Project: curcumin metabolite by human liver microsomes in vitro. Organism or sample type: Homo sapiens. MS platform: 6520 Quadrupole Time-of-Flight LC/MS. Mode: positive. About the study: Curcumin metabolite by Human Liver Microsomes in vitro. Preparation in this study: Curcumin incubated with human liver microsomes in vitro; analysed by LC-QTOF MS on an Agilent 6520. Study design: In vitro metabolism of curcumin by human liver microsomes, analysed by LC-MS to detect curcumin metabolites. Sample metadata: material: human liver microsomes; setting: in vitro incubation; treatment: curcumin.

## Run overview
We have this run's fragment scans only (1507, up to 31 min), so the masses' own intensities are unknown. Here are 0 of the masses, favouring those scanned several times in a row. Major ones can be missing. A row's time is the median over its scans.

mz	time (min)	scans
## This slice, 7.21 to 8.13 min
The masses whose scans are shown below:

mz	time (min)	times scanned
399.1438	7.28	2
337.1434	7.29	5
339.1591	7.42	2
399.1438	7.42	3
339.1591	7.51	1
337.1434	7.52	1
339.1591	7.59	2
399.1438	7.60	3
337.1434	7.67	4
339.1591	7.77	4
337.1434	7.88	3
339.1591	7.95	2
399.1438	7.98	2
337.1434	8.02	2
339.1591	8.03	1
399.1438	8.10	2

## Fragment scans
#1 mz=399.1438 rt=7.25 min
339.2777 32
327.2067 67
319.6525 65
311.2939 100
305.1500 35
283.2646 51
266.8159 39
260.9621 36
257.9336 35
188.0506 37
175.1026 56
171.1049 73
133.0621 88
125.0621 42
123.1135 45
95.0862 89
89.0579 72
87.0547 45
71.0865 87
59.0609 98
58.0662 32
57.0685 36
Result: Low-mass fragments fit 95.0862 C7H11+, 87.0547 C3H7N2O+, 59.0609 C2H7N2+. No confident formula. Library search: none.

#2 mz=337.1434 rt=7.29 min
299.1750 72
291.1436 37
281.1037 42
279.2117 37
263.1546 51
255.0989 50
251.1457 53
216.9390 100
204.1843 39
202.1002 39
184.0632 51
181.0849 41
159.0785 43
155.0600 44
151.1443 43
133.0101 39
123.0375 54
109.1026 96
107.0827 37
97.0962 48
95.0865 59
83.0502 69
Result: No confident formula. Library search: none.

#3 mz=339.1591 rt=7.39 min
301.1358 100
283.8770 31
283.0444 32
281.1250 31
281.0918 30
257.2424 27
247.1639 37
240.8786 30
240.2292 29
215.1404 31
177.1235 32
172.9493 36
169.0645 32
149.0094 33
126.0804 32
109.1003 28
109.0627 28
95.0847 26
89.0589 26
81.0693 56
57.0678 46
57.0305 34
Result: Ion formula probably C21H23O4+. Much of the strong signal is not assigned to this ion.

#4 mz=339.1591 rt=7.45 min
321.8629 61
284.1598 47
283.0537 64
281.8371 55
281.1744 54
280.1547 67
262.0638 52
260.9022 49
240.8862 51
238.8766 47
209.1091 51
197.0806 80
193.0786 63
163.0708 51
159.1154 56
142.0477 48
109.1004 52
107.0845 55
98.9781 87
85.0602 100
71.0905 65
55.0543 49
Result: Ion formula probably C21H23O4+. This scan alone may not settle the call. Much of the strong signal is not assigned to this ion.

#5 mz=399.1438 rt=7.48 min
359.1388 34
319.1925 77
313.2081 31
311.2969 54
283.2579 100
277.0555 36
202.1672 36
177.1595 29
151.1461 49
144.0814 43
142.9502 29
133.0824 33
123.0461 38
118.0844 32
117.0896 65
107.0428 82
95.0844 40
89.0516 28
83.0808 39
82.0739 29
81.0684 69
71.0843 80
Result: Low-mass fragments fit 95.0844 C7H11+. No confident formula. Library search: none.

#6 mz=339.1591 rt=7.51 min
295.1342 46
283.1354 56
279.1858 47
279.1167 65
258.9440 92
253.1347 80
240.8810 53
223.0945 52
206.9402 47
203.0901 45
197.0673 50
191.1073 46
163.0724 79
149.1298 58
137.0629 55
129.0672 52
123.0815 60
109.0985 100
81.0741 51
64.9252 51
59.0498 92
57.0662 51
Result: Ion formula probably C21H23O4+. This scan alone may not settle the call. Much of the strong signal is not assigned to this ion.

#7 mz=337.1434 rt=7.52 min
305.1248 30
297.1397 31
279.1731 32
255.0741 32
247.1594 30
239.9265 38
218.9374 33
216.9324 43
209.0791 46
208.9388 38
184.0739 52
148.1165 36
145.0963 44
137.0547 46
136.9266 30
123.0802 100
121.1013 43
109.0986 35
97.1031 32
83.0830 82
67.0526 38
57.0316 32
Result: Low-mass fragments fit 145.0963 C6H13N2O2+, 121.1013 C9H13+. No confident formula. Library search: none.

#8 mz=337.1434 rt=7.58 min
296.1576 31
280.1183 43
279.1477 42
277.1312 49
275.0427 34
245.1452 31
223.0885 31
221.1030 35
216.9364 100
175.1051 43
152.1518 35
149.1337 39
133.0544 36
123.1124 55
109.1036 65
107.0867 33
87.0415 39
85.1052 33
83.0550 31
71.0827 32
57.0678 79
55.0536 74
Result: Low-mass fragments fit 55.0536 C4H7+. No confident formula. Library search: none.

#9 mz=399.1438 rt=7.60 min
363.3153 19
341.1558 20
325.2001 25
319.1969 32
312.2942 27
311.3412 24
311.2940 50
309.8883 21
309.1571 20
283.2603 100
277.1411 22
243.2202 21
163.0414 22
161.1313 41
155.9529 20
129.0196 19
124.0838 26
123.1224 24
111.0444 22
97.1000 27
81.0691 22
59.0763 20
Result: Low-mass fragments fit 161.1313 C12H17+, 111.0444 C6H7O2+, 97.1000 C7H13+, 81.0691 C6H9+. No confident formula. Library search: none.

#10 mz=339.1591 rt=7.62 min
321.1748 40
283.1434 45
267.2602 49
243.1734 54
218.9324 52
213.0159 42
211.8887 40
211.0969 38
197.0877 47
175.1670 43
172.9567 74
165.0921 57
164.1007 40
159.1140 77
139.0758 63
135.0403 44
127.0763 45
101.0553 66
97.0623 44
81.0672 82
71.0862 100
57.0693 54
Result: Ion formula probably C21H23O4+. Much of the strong signal is not assigned to this ion.

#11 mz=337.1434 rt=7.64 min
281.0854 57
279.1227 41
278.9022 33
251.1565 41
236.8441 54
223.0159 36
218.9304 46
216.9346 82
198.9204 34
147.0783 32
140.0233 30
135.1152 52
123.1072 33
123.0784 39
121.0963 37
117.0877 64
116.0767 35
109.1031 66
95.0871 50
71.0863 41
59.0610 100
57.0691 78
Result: Low-mass fragments fit 121.0963 C4H13N2O2+, 71.0863 C5H11+, 59.0610 C2H7N2+, 57.0691 C4H9+. No confident formula. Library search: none.

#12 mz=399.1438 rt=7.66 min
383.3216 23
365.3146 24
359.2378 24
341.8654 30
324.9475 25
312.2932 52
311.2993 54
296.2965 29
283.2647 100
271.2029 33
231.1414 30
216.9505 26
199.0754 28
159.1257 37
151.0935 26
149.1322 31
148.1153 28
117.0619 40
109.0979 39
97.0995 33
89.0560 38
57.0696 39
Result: Low-mass fragments fit 149.1322 C11H17+, 57.0696 C4H9+. No confident formula. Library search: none.

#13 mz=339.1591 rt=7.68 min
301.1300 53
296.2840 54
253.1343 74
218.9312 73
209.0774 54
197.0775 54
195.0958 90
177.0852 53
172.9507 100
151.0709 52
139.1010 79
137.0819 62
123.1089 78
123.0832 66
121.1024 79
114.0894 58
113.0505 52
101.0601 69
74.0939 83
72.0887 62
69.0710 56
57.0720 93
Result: Ion formula probably C21H23O4+. This scan alone may not settle the call. Much of the strong signal is not assigned to this ion.

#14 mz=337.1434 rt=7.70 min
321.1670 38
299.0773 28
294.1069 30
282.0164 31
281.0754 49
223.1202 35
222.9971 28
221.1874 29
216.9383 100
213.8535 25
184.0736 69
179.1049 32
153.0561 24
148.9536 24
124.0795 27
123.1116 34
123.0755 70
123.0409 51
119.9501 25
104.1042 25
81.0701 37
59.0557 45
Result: Low-mass fragments fit 81.0701 C6H9+. No confident formula. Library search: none.

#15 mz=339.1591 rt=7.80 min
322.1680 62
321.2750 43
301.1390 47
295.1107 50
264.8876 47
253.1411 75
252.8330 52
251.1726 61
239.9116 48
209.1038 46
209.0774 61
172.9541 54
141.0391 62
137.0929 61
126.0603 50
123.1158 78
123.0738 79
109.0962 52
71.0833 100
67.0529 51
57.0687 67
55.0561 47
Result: Ion formula probably C21H23O4+. This scan alone may not settle the call. Much of the strong signal is not assigned to this ion.

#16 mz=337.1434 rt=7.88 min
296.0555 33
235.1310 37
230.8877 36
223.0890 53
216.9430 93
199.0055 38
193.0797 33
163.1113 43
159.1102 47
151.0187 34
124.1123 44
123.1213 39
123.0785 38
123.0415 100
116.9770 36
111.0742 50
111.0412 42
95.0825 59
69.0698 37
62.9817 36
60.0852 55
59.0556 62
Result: Low-mass fragments fit 124.1123 C8H14N+, 69.0698 C5H9+. No confident formula. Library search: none.

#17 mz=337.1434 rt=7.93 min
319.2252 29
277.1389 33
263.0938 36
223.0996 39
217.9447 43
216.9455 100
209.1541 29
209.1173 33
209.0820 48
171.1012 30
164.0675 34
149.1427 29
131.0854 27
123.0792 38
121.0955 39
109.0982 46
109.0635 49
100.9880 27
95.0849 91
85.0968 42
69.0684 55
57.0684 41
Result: Low-mass fragments fit 131.0854 C10H11+, 95.0849 C7H11+. No confident formula. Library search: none.

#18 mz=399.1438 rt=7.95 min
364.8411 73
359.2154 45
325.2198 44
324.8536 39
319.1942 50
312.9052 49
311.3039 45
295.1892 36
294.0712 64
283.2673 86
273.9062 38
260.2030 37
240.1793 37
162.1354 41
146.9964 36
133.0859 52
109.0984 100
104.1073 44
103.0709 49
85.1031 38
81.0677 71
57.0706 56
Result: Ion formula probably C22H23O7+. Much of the strong signal is not assigned to this ion.

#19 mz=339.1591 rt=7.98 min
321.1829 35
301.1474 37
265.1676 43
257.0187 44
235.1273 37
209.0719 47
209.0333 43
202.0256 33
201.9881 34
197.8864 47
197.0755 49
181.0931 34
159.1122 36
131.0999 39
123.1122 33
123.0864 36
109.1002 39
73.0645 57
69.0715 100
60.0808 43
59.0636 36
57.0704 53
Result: Low-mass fragments fit 109.1002 C8H13+, 60.0808 C3H10N+, 57.0704 C4H9+. No confident formula. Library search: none.

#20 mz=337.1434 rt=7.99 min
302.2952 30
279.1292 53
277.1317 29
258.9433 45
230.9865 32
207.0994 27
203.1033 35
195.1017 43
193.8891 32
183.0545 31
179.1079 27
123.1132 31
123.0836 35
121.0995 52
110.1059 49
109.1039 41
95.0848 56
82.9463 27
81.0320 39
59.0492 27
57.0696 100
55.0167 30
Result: Low-mass fragments fit 95.0848 C7H11+, 59.0492 C3H7O+, 57.0696 C4H9+, 55.0167 C3H3O+. No confident formula. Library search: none.

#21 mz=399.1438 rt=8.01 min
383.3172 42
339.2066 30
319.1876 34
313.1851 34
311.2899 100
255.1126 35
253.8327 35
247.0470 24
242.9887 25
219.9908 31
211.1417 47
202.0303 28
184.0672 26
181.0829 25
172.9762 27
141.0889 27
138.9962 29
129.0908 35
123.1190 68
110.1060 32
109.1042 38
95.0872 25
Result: Precursor loses SO3 to 319.1876. No confident formula. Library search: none.

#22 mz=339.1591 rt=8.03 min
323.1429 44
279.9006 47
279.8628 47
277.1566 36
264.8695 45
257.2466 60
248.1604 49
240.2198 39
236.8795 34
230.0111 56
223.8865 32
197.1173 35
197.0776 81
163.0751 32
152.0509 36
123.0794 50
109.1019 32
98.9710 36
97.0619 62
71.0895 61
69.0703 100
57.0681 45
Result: Ion formula probably C21H23O4+. Much of the strong signal is not assigned to this ion.

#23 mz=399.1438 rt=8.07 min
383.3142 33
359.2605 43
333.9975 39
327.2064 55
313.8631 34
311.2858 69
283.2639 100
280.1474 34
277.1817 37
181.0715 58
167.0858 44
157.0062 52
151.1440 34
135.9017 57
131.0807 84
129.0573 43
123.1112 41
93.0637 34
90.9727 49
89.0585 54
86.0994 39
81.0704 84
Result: Low-mass fragments fit 131.0807 C5H11N2O2+, 89.0585 C4H9O2+, 81.0704 C6H9+. Often a marker: 89.0585 (polyethylene glycol unit); isomers are possible. No confident formula. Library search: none.

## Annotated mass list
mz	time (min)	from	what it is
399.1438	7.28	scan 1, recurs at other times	unknown (perhaps background, or a peak's tail)
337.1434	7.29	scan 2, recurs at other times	unknown (perhaps background, or a peak's tail)
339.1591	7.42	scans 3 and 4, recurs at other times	tentatively C21H23O4+ (the spectrum may be mixed) (perhaps background, or a peak's tail)
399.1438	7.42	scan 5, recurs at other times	unknown (perhaps background, or a peak's tail)
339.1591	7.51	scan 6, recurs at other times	tentatively C21H23O4+ (the spectrum may be mixed) (perhaps background, or a peak's tail)
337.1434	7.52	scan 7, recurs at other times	unknown (perhaps background, or a peak's tail)
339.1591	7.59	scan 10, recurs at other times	tentatively C21H23O4+ (the spectrum may be mixed) (perhaps background, or a peak's tail)
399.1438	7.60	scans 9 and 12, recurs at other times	unknown (perhaps background, or a peak's tail)
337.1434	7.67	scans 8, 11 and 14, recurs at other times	unknown (perhaps background, or a peak's tail)
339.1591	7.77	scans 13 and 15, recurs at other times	tentatively C21H23O4+ (the spectrum may be mixed) (perhaps background, or a peak's tail)
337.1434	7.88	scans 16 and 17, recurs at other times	unknown (perhaps background, or a peak's tail)
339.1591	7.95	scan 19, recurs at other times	unknown (perhaps background, or a peak's tail)
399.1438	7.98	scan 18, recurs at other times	tentatively C22H23O7+ (the spectrum may be mixed) (perhaps background, or a peak's tail)
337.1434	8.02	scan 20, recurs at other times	unknown (perhaps background, or a peak's tail)
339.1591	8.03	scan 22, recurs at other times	tentatively C21H23O4+ (the spectrum may be mixed) (perhaps background, or a peak's tail)
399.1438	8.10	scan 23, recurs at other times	unknown (perhaps background, or a peak's tail)